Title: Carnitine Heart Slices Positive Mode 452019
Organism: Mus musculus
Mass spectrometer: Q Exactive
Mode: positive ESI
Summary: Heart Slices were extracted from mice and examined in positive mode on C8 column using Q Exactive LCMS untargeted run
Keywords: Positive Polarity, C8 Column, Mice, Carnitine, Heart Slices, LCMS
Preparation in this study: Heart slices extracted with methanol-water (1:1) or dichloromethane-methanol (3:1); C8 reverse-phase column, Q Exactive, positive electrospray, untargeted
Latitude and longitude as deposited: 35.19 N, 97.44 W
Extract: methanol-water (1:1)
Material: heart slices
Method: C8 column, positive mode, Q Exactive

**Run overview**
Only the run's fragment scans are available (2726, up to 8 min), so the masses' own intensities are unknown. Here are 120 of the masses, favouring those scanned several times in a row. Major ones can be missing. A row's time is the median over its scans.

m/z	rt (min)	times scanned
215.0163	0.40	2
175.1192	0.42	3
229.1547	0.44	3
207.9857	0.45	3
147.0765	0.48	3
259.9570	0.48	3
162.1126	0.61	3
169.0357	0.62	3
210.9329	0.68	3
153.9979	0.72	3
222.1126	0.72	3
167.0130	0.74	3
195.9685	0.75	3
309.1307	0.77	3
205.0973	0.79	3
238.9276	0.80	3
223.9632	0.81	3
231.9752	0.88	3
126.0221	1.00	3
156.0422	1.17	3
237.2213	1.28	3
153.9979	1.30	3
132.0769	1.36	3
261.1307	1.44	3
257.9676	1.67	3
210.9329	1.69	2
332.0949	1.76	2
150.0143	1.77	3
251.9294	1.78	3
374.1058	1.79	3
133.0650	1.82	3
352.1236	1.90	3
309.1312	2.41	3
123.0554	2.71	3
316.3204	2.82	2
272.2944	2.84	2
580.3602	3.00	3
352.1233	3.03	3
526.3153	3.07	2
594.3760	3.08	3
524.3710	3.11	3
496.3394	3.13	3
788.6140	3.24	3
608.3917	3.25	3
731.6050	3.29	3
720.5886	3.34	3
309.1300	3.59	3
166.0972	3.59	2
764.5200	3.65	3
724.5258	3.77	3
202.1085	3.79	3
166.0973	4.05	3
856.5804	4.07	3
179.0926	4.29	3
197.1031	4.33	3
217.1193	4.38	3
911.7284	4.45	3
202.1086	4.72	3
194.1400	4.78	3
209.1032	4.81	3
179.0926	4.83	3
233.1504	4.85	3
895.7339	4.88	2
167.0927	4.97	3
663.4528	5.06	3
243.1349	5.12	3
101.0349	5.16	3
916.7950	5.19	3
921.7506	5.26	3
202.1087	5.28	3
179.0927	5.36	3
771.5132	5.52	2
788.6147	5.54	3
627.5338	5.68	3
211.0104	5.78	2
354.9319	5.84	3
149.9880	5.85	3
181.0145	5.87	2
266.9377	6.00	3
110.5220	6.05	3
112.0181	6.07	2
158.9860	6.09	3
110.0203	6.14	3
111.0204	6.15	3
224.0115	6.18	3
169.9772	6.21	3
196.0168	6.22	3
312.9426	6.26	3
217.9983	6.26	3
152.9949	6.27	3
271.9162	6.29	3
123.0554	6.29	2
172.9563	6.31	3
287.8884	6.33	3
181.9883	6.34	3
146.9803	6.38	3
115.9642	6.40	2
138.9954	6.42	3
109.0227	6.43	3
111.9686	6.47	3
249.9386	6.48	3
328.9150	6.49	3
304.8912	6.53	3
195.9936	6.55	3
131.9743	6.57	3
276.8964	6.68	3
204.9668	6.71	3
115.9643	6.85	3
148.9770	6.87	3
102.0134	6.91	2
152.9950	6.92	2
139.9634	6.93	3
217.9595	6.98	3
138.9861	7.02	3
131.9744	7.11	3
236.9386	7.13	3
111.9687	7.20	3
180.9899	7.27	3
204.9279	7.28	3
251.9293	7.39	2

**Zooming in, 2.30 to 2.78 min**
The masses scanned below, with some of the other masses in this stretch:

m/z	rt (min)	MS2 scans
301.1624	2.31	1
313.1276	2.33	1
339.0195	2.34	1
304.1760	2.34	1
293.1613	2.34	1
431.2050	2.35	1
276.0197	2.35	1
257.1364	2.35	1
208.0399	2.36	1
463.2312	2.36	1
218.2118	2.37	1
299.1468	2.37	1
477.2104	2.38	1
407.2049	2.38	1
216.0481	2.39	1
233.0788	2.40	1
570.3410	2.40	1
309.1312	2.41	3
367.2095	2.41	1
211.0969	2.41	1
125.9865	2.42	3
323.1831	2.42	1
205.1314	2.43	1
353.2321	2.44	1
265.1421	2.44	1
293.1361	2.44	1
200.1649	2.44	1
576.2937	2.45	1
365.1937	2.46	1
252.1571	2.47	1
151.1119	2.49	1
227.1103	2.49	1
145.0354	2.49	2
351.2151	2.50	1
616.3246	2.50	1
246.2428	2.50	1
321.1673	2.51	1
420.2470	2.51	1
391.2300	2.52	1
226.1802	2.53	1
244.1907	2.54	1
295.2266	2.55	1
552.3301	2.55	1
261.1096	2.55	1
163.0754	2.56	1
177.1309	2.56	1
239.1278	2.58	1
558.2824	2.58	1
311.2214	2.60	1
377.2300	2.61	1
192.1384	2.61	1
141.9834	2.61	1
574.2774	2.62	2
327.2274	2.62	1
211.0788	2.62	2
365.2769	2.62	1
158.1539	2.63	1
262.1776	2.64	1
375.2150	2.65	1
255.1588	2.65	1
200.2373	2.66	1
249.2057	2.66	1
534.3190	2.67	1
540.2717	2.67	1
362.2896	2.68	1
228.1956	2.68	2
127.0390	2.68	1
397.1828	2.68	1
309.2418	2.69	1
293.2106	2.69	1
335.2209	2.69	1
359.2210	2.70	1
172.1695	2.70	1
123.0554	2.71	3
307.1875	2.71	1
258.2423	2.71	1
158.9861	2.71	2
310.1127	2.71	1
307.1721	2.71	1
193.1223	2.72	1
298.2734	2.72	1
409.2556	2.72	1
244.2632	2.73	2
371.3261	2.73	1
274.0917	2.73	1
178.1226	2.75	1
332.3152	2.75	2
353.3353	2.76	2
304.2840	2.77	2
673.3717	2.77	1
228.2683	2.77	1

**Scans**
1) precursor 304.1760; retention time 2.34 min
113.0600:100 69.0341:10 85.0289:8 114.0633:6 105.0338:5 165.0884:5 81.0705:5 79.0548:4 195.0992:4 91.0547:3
Likely C=C(C)C(=O)OCCOCCOCCOC(=O)C(=C)C (C14H22O6, [M+NH4]+). Confidence 0.71. Class: Carboxylic acids and derivatives.
Annotated peaks:
113.0600 C6H9O2+ (piece *CCOC(=O)C(=C)C)
105.0338 C7H5O+
85.0289 C4H5O2+ (piece *OC(=O)C(=C)C)
81.0705 C6H9+
69.0341 C4H5O+ (piece *C(=O)C(=C)C)
Structure candidates for C14H22O6 [M+NH4]+, most likely first:
C=C(C)C(=O)OCCOCCOCCOC(=O)C(=C)C (0.71)
none of these (0.29)

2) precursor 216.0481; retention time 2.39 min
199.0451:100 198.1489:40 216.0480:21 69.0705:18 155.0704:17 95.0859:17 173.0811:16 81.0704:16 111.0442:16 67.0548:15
Likely formula C12H9NOS ([M+H]+, ion C12H10NOS+).

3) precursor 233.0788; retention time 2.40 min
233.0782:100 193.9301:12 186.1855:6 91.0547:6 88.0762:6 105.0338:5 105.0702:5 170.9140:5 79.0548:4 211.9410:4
Ion formula probably C11H14NaO4+. A better scan would help confirm this. Confidence 0.83.
Annotated peaks:
233.0782 C11H14NaO4+ precursor
105.0702 C8H9+ (loss of C3H5NaO4)
105.0338 C7H5O+ (loss of C4H9NaO3)
91.0547 C7H7+ (loss of C4H7NaO4)
79.0548 C6H7+ (loss of C5H7NaO4)
Structure candidates for C11H14O4 [M+Na]+, most likely first:
Dimethyl carbate, COC(=O)C1C2C=CC(C2)C1C(=O)OC (0.18)
none of these (0.82)

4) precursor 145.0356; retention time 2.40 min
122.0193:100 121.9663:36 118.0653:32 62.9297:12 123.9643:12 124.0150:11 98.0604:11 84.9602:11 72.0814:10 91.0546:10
Unknown.

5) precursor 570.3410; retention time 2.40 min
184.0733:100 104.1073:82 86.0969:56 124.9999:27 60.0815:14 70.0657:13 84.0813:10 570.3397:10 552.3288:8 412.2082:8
A weak lead: LPC 18:1;O3, C26H52NO10P, [M+H]+. Confidence 0.92.
Annotated peaks:
570.3397 C26H53NO10P+ precursor
552.3288 C26H51NO9P+ (loss of H2O)
184.0733 C5H15NO4P+
124.9999 C2H6O4P+
104.1073 C5H14NO+
86.0969 C5H12N+
84.0813 C5H10N+
70.0657 C4H8N+
60.0815 C3H10N+

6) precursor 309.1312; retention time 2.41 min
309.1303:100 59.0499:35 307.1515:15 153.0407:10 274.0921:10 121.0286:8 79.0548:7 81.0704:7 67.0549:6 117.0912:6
Comes out with scan 1, and the two masses fit one molecule, C14H22O6, as [M+NH4]+ there and [M+Na]+ here. The ion is then C14H22NaO6+.
Annotated peaks:
309.1303 C14H22NaO6+ precursor
153.0407 C4H9O6+ (loss of C10H13Na)
121.0286 C7H5O2+
117.0912 C6H13O2+ (loss of C8H9NaO4)
81.0704 C6H9+
79.0548 C6H7+
67.0549 C5H7+
59.0499 C3H7O+

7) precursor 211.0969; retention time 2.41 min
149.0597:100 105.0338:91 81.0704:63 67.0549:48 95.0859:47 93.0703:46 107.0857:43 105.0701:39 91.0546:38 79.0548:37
Likely formula C11H14O4 ([M+H]+, ion C11H15O4+). Confidence 0.82.
Annotated peaks:
149.0597 C9H9O2+ (loss of C2H6O2)
107.0857 C8H11+ (loss of C3H4O4)
105.0701 C8H9+ (loss of C3H6O4)
105.0338 C7H5O+ (loss of C4H10O3)
95.0859 C7H11+ (loss of C4H4O4)
93.0703 C7H9+ (loss of C4H6O4)
91.0546 C7H7+ (loss of C4H8O4)
81.0704 C6H9+ (loss of C5H6O4)
79.0548 C6H7+ (loss of C5H8O4)
67.0549 C5H7+ (loss of C6H8O4)

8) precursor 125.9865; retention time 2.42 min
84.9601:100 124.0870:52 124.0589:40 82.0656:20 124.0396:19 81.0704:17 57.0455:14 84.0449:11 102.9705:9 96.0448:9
No confident match or formula.

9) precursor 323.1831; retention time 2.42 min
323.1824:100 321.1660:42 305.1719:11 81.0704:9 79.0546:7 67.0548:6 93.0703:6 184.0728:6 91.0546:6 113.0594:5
By mass alone: 93.0703 C7H9+, 91.0546 C7H7+, 81.0704 C6H9+, 79.0546 C6H7+, 67.0548 C5H7+. Formula candidates: C14H31N2O2S2+ 0.18.

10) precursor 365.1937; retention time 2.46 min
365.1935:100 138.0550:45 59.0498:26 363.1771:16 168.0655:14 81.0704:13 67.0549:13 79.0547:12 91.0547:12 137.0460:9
By mass alone: 91.0547 C7H7+, 81.0704 C6H9+, 79.0547 C6H7+, 67.0549 C5H7+, 59.0498 C3H7O+. Commonly read as 91.0547 (benzyl or tropylium), though other structures fit.

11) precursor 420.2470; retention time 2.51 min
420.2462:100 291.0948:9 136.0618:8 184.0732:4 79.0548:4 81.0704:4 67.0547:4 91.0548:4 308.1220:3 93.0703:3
By mass alone: 93.0703 C7H9+, 91.0548 C7H7+, 81.0704 C6H9+, 79.0548 C6H7+, 67.0547 C5H7+. Commonly read as 91.0548 (benzyl or tropylium), though other structures fit.

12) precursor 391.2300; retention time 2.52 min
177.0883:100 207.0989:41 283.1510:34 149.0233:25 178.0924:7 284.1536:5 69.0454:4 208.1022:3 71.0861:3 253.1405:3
[M+H]+ of C15H30N6O6: Hexa(methoxymethyl)melamine, COCN(COC)c1nc(N(COC)COC)nc(N(COC)COC)n1. Confidence 0.91.
Annotated peaks:
149.0233 C8H5O3+
Structure candidates for C15H30N6O6 [M+H]+, most likely first:
Hexa(methoxymethyl)melamine, COCN(COC)c1nc(N(COC)COC)nc(N(COC)COC)n1 (0.91)
none of these (0.09)

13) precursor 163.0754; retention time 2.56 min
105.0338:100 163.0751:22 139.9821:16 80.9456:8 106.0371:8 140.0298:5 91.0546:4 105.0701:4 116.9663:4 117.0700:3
Composition C10H11O2+; not identified further. Confidence 1.00.
Annotated peaks:
163.0751 C10H11O2+ precursor
105.0701 C8H9+ (loss of C2H2O2)
105.0338 C7H5O+ (loss of C3H6O)
91.0546 C7H7+ (loss of C3H4O2)
Structure candidates for C10H10O2 [M+H]+, most likely first:
Allyl benzoate, C=CCOC(=O)c1ccccc1 (0.29)
Benzoylacetone, CC(=O)CC(=O)c1ccccc1 (0.17)
none of these (0.54)

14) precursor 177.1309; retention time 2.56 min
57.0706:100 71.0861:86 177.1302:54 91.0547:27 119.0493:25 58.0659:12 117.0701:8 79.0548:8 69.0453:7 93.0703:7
Likely formula C9H20OS ([M+H]+, ion C9H21OS+). Confidence 0.86.
Annotated peaks:
177.1302 C9H21OS+ precursor
71.0861 C5H11+ (loss of C4H10OS)
57.0706 C4H9+ (loss of C5H12OS)

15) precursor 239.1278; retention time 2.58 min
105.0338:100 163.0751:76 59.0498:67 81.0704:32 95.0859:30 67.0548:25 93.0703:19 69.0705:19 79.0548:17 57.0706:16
Likely formula C13H18O4 ([M+H]+, ion C13H19O4+). Confidence 0.97. Class: Benzene and substituted derivatives.
Annotated peaks:
163.0751 C10H11O2+ (loss of C3H8O2)
105.0338 C7H5O+ (loss of C6H14O3)
95.0859 C7H11+ (loss of C6H8O4)
93.0703 C7H9+ (loss of C6H10O4)
81.0704 C6H9+ (loss of C7H10O4)
79.0548 C6H7+ (loss of C7H12O4)
69.0705 C5H9+ (loss of C8H10O4)
67.0548 C5H7+ (loss of C8H12O4)
59.0498 C3H7O+ (loss of C10H12O3)
57.0706 C4H9+ (loss of C9H10O4)

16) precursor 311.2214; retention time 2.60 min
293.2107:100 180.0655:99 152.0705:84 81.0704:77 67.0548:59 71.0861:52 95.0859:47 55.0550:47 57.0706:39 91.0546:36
Composition C18H31O4+; not identified further. Confidence 1.00.
Annotated peaks:
293.2107 C18H29O3+ (loss of H2O)
95.0859 C7H11+
91.0546 C7H7+
81.0704 C6H9+
71.0861 C5H11+
67.0548 C5H7+
57.0706 C4H9+
55.0550 C4H7+

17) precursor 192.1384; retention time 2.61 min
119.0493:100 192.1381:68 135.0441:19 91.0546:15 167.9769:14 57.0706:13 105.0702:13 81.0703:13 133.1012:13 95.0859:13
Composition C12H18NO+; not identified further. Confidence 1.00.
Annotated peaks:
192.1381 C12H18NO+ precursor
133.1012 C10H13+ (loss of C2H5NO)
119.0493 C8H7O+ (loss of C4H11N)
105.0702 C8H9+ (loss of C4H9NO)
95.0859 C7H11+ (loss of C5H7NO)
91.0546 C7H7+ (loss of C5H11NO)
81.0703 C6H9+ (loss of C6H9NO)
57.0706 C4H9+ (loss of C8H9NO)

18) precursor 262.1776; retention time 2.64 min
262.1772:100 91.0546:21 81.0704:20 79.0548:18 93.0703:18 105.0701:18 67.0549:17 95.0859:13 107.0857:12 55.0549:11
Composition C14H25NNaO2+; not identified further. Another ion of the same compound would help confirm this. Confidence 0.95.
Annotated peaks:
262.1772 C14H25NNaO2+ precursor
107.0857 C8H11+ (loss of C6H14NNaO2)
105.0701 C8H9+
95.0859 C7H11+ (loss of C7H14NNaO2)
93.0703 C7H9+ (loss of C7H16NNaO2)
91.0546 C7H7+
81.0704 C6H9+ (loss of C8H16NNaO2)
79.0548 C6H7+ (loss of C8H18NNaO2)
67.0549 C5H7+ (loss of C9H18NNaO2)
55.0549 C4H7+

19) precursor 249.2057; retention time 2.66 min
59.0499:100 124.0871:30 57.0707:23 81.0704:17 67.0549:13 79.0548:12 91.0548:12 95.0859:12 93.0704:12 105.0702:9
Likely formula C13H28O4 ([M+H]+, ion C13H29O4+). Confidence 0.97. Class: Organooxygen compounds.
Annotated peaks:
105.0702 C8H9+
95.0859 C7H11+
93.0704 C7H9+
91.0548 C7H7+
81.0704 C6H9+
79.0548 C6H7+
67.0549 C5H7+
59.0499 C3H7O+ (loss of C10H22O3)
57.0707 C4H9+ (loss of C9H20O4)

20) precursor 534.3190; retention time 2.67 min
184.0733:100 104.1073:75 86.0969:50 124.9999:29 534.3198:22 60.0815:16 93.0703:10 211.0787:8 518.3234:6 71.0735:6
Likely the lipid PC 18:2 (C26H48NO8P, [M+H]+). Confidence 0.84.
Annotated peaks:
534.3198 C26H49NO8P+ precursor
184.0733 C5H15NO4P+
124.9999 C2H6O4P+
104.1073 C5H14NO+
93.0703 C7H9+
86.0969 C5H12N+
60.0815 C3H10N+

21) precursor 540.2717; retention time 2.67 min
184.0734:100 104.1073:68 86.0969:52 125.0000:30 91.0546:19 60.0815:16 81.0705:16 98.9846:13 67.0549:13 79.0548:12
Formula candidates: C27H43NO8P+ 0.70. Top candidate: [M+H]+ of C27H42NO8P. Assuming C27H43NO8P+: assigned ions: 184.0734 C5H15NO4P+, 125.0000 C2H6O4P+, 104.1073 C5H14NO+, 98.9846 H4O4P+, 91.0546 C7H7+, 86.0969 C5H12N+, 81.0705 C6H9+, 79.0548 C6H7+, 67.0549 C5H7+, 60.0815 C3H10N+.

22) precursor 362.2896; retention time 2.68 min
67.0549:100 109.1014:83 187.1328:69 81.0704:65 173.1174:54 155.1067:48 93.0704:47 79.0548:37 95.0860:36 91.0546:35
Likely formula C19H36O5 ([M+NH4]+, ion C19H40NO5+). Confidence 0.97. Class: Fatty Acyls.
Annotated peaks:
187.1328 C10H19O3+ (loss of C9H21NO2)
173.1174 C9H17O3+ (loss of C10H23NO2)
155.1067 C9H15O2+
109.1014 C8H13+
95.0860 C7H11+
93.0704 C7H9+
91.0546 C7H7+
81.0704 C6H9+
79.0548 C6H7+
67.0549 C5H7+

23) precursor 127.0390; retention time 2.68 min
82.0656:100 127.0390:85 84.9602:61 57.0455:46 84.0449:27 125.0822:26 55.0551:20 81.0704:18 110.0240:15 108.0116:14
Composition C6H7O3+; not identified further. A better scan would help confirm this. Much of the strong signal is not assigned to this ion.

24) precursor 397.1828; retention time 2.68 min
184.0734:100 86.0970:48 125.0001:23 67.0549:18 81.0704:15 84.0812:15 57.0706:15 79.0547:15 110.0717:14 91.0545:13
By mass alone: 110.0717 C5H8N3+, 91.0545 C7H7+, 86.0970 C5H12N+, 84.0812 C5H10N+, 81.0704 C6H9+, 79.0547 C6H7+, 67.0549 C5H7+, 57.0706 C4H9+. Commonly read as 84.0812 (lysine or pipecolate immonium), though other structures fit. Formula candidates: C16H25N6O6+ 0.11.

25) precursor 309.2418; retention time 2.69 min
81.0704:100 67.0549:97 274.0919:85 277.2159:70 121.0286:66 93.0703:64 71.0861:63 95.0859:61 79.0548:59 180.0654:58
Appears at about the same time as scan 22, and the two masses fit one molecule, C19H36O5, as [M+NH4]+ there and [M+H-2H2O]+ here. From this scan alone: A weak lead: FA 18:3;O methyl ester, C19H32O3, [M+H]+. Confidence 0.59.
Annotated peaks:
277.2159 C18H29O2+ (loss of CH4O)
121.0286 C7H5O2+
95.0859 C7H11+
93.0703 C7H9+
81.0704 C6H9+
79.0548 C6H7+
71.0861 C5H11+
67.0549 C5H7+

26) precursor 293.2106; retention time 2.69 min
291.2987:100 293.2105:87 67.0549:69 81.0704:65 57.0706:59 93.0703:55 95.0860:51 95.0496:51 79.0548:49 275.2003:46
Likely formula C18H28O3 ([M+H]+, ion C18H29O3+). Confidence 0.90.
Annotated peaks:
293.2105 C18H29O3+ precursor
275.2003 C18H27O2+ (loss of H2O)
95.0860 C7H11+ (loss of C11H18O3)
95.0496 C6H7O+ (loss of C12H22O2)
93.0703 C7H9+
81.0704 C6H9+
79.0548 C6H7+
67.0549 C5H7+
57.0706 C4H9+

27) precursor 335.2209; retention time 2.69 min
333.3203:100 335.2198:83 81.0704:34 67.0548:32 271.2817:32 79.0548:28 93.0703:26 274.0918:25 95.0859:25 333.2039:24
By mass alone: 95.0859 C7H11+, 93.0703 C7H9+, 81.0704 C6H9+, 79.0548 C6H7+, 67.0548 C5H7+.

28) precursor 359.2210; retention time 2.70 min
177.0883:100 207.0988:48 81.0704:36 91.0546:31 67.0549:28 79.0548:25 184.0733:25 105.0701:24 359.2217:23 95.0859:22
By mass alone: 105.0701 C8H9+, 95.0859 C7H11+, 91.0546 C7H7+, 81.0704 C6H9+, 79.0548 C6H7+, 67.0549 C5H7+. Commonly read as 91.0546 (benzyl or tropylium), though other structures fit.

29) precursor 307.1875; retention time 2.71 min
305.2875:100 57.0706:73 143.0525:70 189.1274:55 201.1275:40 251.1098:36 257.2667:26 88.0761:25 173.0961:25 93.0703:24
Composition C16H28NaO4+; not identified further. A better scan would help confirm this.

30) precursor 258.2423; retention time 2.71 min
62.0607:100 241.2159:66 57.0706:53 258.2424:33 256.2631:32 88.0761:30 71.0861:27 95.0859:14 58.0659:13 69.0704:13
Fragments are those of a N-acylethanolamine. Mass fits NAE 13:0, C15H31NO2, as [M+H]+.
Annotated peaks:
258.2424 C15H32NO2+ precursor
241.2159 C15H29O2+ (loss of NH3)
95.0859 C7H11+
88.0761 C4H10NO+ (loss of C11H22O)
71.0861 C5H11+ (loss of C10H21NO2)
69.0704 C5H9+ (loss of C10H23NO2)
62.0607 C2H8NO+ (loss of C13H24O)
58.0659 C3H8N+
57.0706 C4H9+

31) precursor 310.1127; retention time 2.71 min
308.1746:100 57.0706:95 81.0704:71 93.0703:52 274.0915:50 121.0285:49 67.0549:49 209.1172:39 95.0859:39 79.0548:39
Composition C11H20NO9+; not identified further. A better scan would help confirm this. Confidence 0.98.
Annotated peaks:
121.0285 C7H5O2+
95.0859 C7H11+
93.0703 C7H9+
81.0704 C6H9+
79.0548 C6H7+
67.0549 C5H7+
57.0706 C4H9+

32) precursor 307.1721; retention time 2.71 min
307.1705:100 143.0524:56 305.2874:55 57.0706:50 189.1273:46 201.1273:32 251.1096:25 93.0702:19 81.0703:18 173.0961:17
Losses from the precursor: C4H8 to 251.1096. By mass alone: 93.0702 C7H9+, 81.0703 C6H9+, 57.0706 C4H9+.

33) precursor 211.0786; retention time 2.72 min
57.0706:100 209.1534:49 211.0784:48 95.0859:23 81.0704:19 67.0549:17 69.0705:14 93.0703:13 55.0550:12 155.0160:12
Ion formula probably C11H15O2S+. The call may need more than this one scan. Confidence 0.83.
Annotated peaks:
211.0784 C11H15O2S+ precursor
155.0160 C7H7O2S+ (loss of C4H8)
95.0859 C7H11+ (loss of C4H4O2S)
93.0703 C7H9+ (loss of C4H6O2S)
81.0704 C6H9+ (loss of C5H6O2S)
69.0705 C5H9+ (loss of C6H6O2S)
67.0549 C5H7+ (loss of C6H8O2S)
57.0706 C4H9+ (loss of C7H6O2S)
55.0550 C4H7+ (loss of C7H8O2S)

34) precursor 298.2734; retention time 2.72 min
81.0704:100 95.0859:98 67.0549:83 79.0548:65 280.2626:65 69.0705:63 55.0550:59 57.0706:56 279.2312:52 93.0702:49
Composition C18H36NO2+; not identified further. Confidence 1.00.
Annotated peaks:
95.0859 C7H11+
93.0702 C7H9+
81.0704 C6H9+
79.0548 C6H7+
69.0705 C5H9+
67.0549 C5H7+
57.0706 C4H9+
55.0550 C4H7+

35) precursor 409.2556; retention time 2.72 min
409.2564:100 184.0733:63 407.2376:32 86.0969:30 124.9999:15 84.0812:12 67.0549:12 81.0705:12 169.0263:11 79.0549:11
By mass alone: 86.0969 C5H12N+, 84.0812 C5H10N+, 81.0705 C6H9+, 79.0549 C6H7+, 67.0549 C5H7+. Commonly read as 84.0812 (lysine or pipecolate immonium), though other structures fit.

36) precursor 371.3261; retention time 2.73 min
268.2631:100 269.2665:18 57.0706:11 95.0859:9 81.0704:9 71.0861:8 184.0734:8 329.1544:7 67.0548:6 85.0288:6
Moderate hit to Myristamidopropyl betaine, CCCCCCCCCCCCCC(=O)NCCC[N+](C)(C)CC(=O)O; C21H43N2O3 as [M]+. The formula is firmer than the structure. Chain, branch and double-bond positions are not determined.
Annotated peaks:
268.2631 C17H34NO+ (loss of C4H9NO2)
95.0859 C7H11+
81.0704 C6H9+
71.0861 C5H11+
67.0548 C5H7+
57.0706 C4H9+

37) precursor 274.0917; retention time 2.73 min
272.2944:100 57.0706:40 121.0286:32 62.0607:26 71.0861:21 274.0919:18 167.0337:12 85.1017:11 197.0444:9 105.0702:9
Composition C11H16NO7+; not identified further. Confidence 1.00.
Annotated peaks:
274.0919 C11H16NO7+ precursor
197.0444 C9H9O5+ (loss of C2H7NO2)
167.0337 C8H7O4+ (loss of C3H9NO3)
121.0286 C7H5O2+ (loss of C4H11NO5)
105.0702 C8H9+ (loss of C3H7NO7)
85.1017 C6H13+ (loss of C5H3NO7)
71.0861 C5H11+
62.0607 C2H8NO+
57.0706 C4H9+

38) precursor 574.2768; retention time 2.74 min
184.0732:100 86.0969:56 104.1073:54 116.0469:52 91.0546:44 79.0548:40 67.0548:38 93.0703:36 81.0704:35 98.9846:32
By mass alone: 104.1073 C5H14NO+, 93.0703 C7H9+, 91.0546 C7H7+, 86.0969 C5H12N+, 81.0704 C6H9+, 79.0548 C6H7+, 67.0548 C5H7+. Commonly read as 104.1073 (choline), 91.0546 (benzyl or tropylium), though other structures fit. Formula candidates: C27H45NO10P+ 0.29.

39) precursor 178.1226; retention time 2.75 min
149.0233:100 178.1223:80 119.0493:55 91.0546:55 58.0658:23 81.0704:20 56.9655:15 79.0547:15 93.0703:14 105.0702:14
Likely formula C11H16NO ([M]+, ion C11H16NO+). Confidence 0.84.
Annotated peaks:
178.1223 C11H16NO+ precursor
119.0493 C8H7O+ (loss of C3H9N)
105.0702 C8H9+ (loss of C3H7NO)
93.0703 C7H9+ (loss of C4H7NO)
91.0546 C7H7+ (loss of C4H9NO)
81.0704 C6H9+ (loss of C5H7NO)
79.0547 C6H7+ (loss of C5H9NO)
58.0658 C3H8N+ (loss of C8H8O)

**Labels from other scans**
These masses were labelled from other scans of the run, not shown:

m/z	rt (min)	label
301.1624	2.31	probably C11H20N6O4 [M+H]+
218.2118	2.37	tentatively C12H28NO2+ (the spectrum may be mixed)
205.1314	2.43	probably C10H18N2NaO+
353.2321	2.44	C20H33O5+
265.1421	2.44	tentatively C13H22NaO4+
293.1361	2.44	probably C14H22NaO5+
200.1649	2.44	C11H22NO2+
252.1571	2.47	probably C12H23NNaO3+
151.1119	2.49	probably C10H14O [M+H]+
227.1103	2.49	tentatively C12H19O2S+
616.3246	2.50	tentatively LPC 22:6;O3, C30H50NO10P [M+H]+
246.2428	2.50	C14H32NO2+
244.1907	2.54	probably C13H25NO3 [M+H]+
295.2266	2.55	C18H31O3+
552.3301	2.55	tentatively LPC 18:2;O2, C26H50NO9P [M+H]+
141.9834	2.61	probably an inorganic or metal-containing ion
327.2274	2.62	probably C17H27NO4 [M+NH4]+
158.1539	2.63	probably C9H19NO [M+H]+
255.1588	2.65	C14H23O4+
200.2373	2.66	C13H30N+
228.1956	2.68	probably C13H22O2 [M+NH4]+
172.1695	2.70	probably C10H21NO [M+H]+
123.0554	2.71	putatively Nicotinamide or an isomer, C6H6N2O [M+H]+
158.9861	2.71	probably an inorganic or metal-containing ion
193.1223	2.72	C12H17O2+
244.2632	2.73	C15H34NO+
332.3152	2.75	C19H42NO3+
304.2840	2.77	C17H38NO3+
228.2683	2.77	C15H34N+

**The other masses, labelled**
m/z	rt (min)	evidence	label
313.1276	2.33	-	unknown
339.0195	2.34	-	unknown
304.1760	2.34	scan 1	likely C=C(C)C(=O)OCCOCCOCCOC(=O)C(=C)C, C14H22O6 [M+NH4]+, usually a lab contaminant
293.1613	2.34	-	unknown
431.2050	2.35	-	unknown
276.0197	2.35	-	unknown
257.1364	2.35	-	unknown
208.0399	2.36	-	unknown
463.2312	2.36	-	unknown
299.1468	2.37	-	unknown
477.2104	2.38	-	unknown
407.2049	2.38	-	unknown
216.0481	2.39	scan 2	probably C12H9NOS [M+H]+
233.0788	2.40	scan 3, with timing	probably [M+Na]+ of the molecule that gives 211.0969 (C11H14O4)
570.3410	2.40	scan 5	tentatively LPC 18:1;O3, C26H52NO10P [M+H]+
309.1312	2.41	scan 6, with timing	probably [M+Na]+ of the molecule that gives 304.1760 (likely C=C(C)C(=O)OCCOCCOCCOC(=O)C(=C)C), usually a lab contaminant
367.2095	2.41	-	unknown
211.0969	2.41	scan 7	probably C11H14O4 [M+H]+
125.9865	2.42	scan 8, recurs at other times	unknown (perhaps background, or a peak's tail)
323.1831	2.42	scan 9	unknown
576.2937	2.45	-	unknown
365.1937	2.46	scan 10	unknown
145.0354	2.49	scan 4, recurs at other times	unknown (perhaps background, or a peak's tail)
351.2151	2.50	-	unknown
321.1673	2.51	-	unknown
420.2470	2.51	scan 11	unknown
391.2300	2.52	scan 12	Hexa(methoxymethyl)melamine, C15H30N6O6 [M+H]+, usually a lab contaminant
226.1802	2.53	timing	probably [M+H-H2O]+ of the molecule that gives 244.1907 (C13H25NO3)
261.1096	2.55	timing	probably [M+Na]+ of the molecule that gives 239.1278 (C13H18O4)
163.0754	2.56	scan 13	C10H11O2+
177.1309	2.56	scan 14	probably C9H20OS [M+H]+
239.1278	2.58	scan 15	probably C13H18O4 [M+H]+
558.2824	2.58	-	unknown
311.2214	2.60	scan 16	C18H31O4+
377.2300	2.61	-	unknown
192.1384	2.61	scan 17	C12H18NO+
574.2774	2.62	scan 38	unknown
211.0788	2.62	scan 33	tentatively C11H15O2S+
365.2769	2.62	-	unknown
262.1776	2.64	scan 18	probably C14H25NNaO2+
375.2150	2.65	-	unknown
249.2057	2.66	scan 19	probably C13H28O4 [M+H]+
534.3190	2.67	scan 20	likely PC 18:2, C26H48NO8P [M+H]+
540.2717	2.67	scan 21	unknown
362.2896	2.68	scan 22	probably C19H36O5 [M+NH4]+
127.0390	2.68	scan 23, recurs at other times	probably C6H7O3+ (the spectrum may be mixed) (perhaps background, or a peak's tail)
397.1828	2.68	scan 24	unknown
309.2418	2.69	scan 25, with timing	tentatively FA 18:3;O methyl ester, C19H32O3 [M+H]+, though it may just be [M+H-2H2O]+ of the molecule that gives 362.2896 (C19H36O5)
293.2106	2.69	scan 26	probably C18H28O3 [M+H]+
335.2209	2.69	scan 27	unknown
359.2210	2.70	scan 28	unknown
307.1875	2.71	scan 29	probably C16H28NaO4+
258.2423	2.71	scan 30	NAE 13:0, C15H31NO2 [M+H]+
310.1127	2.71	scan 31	probably C11H20NO9+
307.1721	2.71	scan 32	unknown
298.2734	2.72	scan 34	C18H36NO2+
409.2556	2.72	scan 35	unknown
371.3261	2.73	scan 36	tentatively Myristamidopropyl betaine or an isomer, C21H43N2O3 [M]+, usually a lab contaminant
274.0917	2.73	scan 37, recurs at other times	C11H16NO7+ (perhaps background, or a peak's tail)
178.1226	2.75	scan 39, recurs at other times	probably C11H16NO [M]+ (perhaps background, or a peak's tail)
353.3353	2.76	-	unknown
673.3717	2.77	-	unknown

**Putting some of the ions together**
- At 2.34 min, 2 masses probably come from one molecule, likely C=C(C)C(=O)OCCOCCOCCOC(=O)C(=C)C (C14H22O6), usually a lab contaminant: 304.1760 [M+NH4]+ and 309.1312 [M+Na]+.
- At 2.41 min, 2 masses probably come from one molecule, C11H14O4: 211.0969 [M+H]+ and 233.0788 [M+Na]+.
- At 2.54 min, 2 masses probably come from one molecule, C13H25NO3: 244.1907 [M+H]+ and 226.1802 [M+H-H2O]+.
- At 2.58 min, 2 masses probably come from one molecule, C13H18O4: 239.1278 [M+H]+ and 261.1096 [M+Na]+.